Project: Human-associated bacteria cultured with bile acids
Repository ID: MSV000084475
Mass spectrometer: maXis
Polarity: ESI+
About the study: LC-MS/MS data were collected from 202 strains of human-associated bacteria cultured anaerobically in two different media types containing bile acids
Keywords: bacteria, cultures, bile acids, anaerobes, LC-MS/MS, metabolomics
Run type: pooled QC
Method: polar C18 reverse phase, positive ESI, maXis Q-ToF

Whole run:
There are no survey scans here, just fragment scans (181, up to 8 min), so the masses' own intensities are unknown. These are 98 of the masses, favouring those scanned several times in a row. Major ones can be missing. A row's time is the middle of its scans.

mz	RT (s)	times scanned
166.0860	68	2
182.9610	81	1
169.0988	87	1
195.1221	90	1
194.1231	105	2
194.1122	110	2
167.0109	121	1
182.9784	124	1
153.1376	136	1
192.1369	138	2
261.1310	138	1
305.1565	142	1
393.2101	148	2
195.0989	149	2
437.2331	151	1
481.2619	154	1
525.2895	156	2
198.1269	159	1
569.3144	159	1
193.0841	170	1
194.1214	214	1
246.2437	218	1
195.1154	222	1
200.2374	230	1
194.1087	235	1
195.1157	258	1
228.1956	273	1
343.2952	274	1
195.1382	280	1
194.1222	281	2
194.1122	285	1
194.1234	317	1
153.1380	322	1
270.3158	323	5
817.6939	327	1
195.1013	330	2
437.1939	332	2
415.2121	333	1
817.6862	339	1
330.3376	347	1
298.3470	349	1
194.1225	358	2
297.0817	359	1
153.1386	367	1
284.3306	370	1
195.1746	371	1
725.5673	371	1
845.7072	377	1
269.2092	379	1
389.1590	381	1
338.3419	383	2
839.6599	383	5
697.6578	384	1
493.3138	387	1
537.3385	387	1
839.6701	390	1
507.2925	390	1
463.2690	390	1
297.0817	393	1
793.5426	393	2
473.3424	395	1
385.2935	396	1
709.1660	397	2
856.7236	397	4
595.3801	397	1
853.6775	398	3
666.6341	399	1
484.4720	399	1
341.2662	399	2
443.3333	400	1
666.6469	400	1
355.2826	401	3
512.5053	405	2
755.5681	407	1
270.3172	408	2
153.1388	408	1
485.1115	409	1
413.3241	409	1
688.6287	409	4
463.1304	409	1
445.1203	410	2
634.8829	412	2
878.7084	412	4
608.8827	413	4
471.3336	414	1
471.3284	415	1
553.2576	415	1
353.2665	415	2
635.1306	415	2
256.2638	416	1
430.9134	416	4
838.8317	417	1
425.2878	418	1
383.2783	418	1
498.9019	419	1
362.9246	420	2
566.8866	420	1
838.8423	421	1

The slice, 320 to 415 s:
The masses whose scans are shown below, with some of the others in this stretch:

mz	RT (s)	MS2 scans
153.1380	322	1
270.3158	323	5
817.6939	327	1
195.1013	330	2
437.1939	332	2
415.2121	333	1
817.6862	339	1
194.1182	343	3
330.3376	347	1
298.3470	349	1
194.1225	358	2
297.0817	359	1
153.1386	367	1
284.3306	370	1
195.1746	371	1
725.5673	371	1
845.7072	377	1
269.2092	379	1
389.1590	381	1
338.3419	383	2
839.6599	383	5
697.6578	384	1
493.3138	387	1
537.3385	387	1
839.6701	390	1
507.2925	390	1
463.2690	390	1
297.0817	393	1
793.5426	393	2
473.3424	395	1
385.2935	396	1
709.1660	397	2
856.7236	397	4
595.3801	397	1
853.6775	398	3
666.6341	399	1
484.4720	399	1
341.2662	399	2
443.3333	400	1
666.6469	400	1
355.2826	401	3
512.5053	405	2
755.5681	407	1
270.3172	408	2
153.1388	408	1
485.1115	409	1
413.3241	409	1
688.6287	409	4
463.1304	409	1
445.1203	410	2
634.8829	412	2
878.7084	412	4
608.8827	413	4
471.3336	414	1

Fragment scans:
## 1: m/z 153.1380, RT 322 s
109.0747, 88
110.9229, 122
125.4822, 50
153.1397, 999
Best ion formula, uncertain: C9H17N2+. This scan alone may not settle the call.

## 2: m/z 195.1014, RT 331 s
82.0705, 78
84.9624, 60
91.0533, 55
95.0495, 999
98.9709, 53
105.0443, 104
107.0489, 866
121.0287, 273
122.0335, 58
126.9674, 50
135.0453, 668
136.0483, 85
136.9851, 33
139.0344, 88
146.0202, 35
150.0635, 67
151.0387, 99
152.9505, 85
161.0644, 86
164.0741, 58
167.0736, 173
Ion C11H15O3+, likely [M+H]+ of C11H14O3; structure open. This scan alone may not settle the call.

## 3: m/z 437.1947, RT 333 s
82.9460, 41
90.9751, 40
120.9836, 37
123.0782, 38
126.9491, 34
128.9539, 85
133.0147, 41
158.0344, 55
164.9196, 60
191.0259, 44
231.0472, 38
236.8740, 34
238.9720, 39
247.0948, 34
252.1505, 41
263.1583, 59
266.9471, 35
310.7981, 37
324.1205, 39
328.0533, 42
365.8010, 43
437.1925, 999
Best ion formula, uncertain: C24H30NaO6+. This scan alone may not settle the call.

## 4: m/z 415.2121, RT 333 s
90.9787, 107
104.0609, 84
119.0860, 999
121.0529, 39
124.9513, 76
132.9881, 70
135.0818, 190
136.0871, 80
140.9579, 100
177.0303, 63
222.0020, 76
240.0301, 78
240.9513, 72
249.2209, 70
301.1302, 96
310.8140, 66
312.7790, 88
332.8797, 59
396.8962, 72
Ion C24H31O6+, likely [M+H]+ of C24H30O6; structure open. This scan alone may not settle the call.
Possible structures for C24H32O7 [M+H-H2O]+ (probability):
- COCC(Cc1ccc(OC)c(OC)c1)C(COC)Cc1cc(OC)c2c(c1)OCO2: 0.14
- none of these: 0.86

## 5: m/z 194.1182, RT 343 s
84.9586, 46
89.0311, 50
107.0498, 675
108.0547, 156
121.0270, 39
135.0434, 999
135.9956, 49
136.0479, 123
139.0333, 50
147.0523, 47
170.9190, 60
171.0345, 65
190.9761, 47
Best ion formula, uncertain: C11H16NO2+. This scan alone may not settle the call.

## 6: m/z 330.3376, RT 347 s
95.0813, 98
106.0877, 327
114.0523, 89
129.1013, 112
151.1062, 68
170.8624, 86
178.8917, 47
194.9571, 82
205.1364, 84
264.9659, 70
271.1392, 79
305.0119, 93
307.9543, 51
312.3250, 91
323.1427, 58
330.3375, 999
Best ion formula, uncertain: C20H44NO2+.

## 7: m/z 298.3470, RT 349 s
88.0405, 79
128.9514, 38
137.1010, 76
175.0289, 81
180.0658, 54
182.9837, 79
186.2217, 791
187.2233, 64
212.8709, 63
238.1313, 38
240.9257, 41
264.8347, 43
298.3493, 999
Ranked ion formulas (unconfirmed): C20H44N+, score 0.10.

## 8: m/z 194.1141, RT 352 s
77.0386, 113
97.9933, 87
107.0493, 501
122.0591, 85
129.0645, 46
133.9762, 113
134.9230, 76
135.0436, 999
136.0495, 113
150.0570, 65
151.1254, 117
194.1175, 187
Unknown.

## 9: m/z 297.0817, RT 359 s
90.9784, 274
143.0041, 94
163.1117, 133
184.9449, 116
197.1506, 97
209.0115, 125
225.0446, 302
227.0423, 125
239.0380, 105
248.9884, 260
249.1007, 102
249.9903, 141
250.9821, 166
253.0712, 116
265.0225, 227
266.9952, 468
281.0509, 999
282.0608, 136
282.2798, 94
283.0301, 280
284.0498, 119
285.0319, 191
Reads as siloxane background ion. This scan alone may not settle the call.

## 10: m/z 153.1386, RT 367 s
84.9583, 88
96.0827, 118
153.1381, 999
The ion is C9H17N2+. This scan alone may not settle the call.

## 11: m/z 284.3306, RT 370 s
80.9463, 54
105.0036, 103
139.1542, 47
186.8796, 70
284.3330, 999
Best ion formula, uncertain: C19H42N+.

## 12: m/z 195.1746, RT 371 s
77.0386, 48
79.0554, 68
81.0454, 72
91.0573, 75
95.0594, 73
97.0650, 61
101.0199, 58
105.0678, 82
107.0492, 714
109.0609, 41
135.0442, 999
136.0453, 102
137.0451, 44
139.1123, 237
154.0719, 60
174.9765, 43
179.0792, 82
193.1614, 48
Mass differences fit C4H8 to 139.1123. Fragment formulas: 139.1123 C9H15O+, 97.0650 C6H9O+, 77.0386 C6H5+. Ion C13H23O+, likely [M+H]+ of C13H22O; structure open. Much of the strong signal is not assigned to this ion.

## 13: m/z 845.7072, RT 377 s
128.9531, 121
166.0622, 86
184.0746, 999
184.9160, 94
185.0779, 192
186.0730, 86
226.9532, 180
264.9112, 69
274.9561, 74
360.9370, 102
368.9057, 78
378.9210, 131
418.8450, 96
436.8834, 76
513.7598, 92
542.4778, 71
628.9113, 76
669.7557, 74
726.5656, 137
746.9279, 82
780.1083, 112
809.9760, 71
Likely the lipid PC O-40:2 (C48H94NO7P, [M+NH4]+). This scan alone may not settle the call.

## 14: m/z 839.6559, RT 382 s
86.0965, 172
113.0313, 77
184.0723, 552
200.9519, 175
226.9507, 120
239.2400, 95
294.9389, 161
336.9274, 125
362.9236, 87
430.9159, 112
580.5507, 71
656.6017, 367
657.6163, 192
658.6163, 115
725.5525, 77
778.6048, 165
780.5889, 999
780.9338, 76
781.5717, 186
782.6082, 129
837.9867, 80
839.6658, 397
A weak lead: SM 41:1;O3, C46H93N2O7P, [M+Na]+. This scan alone may not settle the call.

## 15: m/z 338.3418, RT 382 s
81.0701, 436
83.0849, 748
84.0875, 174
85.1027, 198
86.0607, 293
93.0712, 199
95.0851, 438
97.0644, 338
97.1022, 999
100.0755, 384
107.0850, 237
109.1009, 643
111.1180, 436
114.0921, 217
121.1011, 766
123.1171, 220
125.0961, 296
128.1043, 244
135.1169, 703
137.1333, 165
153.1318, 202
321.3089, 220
Ion C22H44NO+, likely [M+H]+ of C22H43NO; structure open.

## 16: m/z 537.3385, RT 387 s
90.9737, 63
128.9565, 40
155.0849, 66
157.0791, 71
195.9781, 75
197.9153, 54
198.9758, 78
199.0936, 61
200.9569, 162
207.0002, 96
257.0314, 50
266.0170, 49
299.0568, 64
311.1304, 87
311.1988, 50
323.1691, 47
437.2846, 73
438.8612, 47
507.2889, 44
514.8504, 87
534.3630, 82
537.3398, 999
Best ion formula, uncertain: C28H50NaO8+. This scan alone may not settle the call.

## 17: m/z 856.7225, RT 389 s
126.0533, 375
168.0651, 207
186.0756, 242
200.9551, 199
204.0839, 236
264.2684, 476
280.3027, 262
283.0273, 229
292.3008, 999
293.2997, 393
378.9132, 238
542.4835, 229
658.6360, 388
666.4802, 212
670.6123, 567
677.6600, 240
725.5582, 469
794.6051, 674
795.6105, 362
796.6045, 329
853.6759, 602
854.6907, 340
Fragment formulas: 658.6360 C40H84NO5+, 292.3008 C20H38N+, 264.2684 C18H34N+. A weak lead: HexCer 44:0;O4, C50H99NO10, [M+H-H2O]+.

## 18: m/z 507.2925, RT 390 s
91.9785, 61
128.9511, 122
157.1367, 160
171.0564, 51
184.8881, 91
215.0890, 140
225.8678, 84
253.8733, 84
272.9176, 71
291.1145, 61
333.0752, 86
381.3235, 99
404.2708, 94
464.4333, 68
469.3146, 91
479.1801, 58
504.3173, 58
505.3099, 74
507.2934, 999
Best ion formula, uncertain: C26H44NaO8+. This scan alone may not settle the call.

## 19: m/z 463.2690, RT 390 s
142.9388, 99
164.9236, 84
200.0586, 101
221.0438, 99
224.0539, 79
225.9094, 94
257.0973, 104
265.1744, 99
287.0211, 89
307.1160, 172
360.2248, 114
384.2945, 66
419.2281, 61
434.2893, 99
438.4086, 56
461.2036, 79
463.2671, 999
Best ion formula, uncertain: C24H40NaO7+. This scan alone may not settle the call.

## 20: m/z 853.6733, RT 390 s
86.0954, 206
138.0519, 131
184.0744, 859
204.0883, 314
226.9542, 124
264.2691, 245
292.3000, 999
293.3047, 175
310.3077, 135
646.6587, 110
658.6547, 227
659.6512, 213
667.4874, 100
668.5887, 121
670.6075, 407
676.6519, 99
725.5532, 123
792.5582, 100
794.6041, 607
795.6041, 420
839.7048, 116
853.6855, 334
A weak lead: SM 42:1;O3, C47H95N2O7P, [M+Na]+. This scan alone may not settle the call.

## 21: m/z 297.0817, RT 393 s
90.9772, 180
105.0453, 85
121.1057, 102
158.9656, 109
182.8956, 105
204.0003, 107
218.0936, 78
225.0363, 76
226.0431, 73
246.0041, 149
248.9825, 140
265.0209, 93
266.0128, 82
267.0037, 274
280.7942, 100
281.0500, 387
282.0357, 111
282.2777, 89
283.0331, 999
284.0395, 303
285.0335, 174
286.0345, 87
Reads as siloxane background ion. This scan alone may not settle the call.

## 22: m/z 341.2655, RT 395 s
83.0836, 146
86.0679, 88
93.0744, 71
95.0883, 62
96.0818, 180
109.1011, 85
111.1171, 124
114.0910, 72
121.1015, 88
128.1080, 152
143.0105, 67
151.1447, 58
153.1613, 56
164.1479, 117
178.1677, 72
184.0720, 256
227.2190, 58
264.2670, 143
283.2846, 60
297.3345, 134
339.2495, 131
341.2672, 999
Fragments with one fitting formula: 121.1015 C9H13+, 111.1171 C8H15+, 109.1011 C8H13+.

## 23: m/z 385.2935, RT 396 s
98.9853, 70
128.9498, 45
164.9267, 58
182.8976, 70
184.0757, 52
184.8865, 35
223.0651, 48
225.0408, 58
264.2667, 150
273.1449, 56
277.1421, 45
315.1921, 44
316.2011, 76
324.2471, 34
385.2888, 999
Reads as siloxane background ion. This scan alone may not settle the call.

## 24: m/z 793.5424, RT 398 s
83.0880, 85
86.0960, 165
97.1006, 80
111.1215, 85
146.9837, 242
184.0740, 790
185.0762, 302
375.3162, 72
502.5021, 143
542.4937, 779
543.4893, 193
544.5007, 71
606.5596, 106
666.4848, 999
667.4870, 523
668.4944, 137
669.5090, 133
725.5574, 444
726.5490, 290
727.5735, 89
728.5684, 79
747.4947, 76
Fragments with one fitting formula: 97.1006 C7H13+, 86.0960 C5H12N+.

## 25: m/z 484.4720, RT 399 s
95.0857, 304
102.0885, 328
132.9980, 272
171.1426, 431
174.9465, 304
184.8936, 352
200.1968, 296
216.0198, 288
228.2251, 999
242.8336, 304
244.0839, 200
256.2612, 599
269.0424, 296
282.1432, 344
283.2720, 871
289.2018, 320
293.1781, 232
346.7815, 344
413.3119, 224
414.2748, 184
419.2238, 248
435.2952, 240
Best ion formula, uncertain: C30H62NO3+. This scan alone may not settle the call. Much of the strong signal is not assigned to this ion.

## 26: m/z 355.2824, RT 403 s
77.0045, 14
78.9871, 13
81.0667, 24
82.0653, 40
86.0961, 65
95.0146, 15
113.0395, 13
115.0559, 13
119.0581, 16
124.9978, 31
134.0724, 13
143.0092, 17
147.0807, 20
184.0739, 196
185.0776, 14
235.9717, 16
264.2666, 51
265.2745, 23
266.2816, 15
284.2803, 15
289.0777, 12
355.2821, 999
Fragments with one fitting formula: 113.0395 C9H5+, 86.0961 C5H12N+, 82.0653 C5H8N+.

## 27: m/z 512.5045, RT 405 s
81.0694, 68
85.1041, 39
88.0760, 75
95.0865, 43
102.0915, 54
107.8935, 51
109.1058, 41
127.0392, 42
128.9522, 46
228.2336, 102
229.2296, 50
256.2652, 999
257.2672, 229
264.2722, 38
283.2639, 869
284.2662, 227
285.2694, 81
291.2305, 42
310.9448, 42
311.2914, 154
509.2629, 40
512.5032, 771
Best ion formula, uncertain: C32H66NO3+. This scan alone may not settle the call.

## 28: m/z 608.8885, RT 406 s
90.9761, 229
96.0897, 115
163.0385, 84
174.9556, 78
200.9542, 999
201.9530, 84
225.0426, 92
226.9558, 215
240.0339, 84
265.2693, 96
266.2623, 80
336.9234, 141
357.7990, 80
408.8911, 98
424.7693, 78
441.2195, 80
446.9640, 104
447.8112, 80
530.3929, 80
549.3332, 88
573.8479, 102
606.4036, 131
Reads as inorganic or metal-containing ion. This scan alone may not settle the call.

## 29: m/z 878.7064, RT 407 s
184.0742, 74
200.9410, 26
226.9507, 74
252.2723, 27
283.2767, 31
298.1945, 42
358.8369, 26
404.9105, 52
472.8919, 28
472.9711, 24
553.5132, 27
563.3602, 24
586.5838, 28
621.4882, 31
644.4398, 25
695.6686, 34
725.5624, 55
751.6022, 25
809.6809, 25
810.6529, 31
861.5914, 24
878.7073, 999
Best ion formula, uncertain: C49H98N3NaO6P+. Another ion of the same compound would help confirm this.

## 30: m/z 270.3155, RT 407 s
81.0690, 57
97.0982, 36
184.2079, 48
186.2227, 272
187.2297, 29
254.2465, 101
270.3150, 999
The ion is C18H40N+. This scan alone may not settle the call.

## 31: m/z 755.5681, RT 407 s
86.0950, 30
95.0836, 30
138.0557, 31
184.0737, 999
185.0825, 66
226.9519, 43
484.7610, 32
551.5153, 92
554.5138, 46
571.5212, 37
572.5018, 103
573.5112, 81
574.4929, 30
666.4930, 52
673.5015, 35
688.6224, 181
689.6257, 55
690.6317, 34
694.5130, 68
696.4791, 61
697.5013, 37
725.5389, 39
Assigned product ions: 694.5130 C40H73NO6P+, 572.5018 C37H66NO3+, 184.0737 C5H15NO4P+. Best ion formula, uncertain: C42H80N2O7P+.

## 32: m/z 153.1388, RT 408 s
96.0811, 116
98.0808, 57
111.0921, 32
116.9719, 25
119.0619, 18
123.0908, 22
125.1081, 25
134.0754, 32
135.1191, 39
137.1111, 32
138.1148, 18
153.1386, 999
Mass differences fit C2H4 to 125.1081, C3H6 to 111.0921. The ion is C9H17N2+. This scan alone may not settle the call.

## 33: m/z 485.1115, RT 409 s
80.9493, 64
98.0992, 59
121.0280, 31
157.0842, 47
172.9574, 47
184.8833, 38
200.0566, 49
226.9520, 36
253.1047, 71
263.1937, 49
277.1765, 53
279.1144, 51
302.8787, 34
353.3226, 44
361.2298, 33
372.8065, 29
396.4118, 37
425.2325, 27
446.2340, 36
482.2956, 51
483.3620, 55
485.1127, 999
The ion is C23H21F3N2NaO3S+. Another ion of the same compound would help confirm this.

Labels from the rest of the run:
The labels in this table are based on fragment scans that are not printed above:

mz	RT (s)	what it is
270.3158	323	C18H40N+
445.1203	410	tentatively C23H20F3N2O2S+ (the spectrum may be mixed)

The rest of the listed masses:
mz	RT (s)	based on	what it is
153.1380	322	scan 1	tentatively C9H17N2+
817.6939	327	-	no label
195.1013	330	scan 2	probably C11H14O3 [M+H]+
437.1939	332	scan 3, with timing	probably [M+Na]+ of the molecule that gives 415.2121 (C24H30O6)
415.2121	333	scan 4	probably C24H30O6 [M+H]+
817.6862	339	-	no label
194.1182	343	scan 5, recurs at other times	tentatively C11H16NO2+ (perhaps background, or a peak's tail)
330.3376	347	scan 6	tentatively C20H44NO2+
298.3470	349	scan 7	no label
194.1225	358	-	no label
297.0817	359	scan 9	probably a siloxane background ion
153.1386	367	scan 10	probably C9H17N2+
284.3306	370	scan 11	tentatively C19H42N+
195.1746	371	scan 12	probably C13H22O [M+H]+ (the spectrum may be mixed)
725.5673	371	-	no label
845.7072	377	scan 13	likely PC O-40:2, C48H94NO7P [M+NH4]+
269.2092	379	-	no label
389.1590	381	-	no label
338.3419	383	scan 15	probably C22H43NO [M+H]+
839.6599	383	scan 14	tentatively SM 41:1;O3, C46H93N2O7P [M+Na]+
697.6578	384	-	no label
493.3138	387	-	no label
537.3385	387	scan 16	tentatively C28H50NaO8+
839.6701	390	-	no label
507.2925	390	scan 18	tentatively C26H44NaO8+
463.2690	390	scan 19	tentatively C24H40NaO7+
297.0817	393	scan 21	probably a siloxane background ion
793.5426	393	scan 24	no label
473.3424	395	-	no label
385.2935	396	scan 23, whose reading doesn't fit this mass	no label
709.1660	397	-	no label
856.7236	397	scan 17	tentatively HexCer 44:0;O4, C50H99NO10 [M+H-H2O]+
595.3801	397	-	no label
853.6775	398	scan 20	tentatively SM 42:1;O3, C47H95N2O7P [M+Na]+
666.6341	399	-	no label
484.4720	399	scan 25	tentatively C30H62NO3+ (the spectrum may be mixed)
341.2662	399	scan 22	no label
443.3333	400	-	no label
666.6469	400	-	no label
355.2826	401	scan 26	no label
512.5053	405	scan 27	tentatively C32H66NO3+
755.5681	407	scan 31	tentatively C42H80N2O7P+
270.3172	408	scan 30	probably C18H40N+
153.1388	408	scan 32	probably C9H17N2+
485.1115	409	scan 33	probably C23H21F3N2NaO3S+
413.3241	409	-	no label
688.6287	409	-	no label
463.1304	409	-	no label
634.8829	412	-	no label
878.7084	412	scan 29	tentatively C49H98N3NaO6P+
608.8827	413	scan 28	probably an inorganic or metal-containing ion
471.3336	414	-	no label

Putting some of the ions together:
- At 333 s, 2 masses probably come from one molecule, C24H30O6: 415.2121 [M+H]+ and 437.1939 [M+Na]+.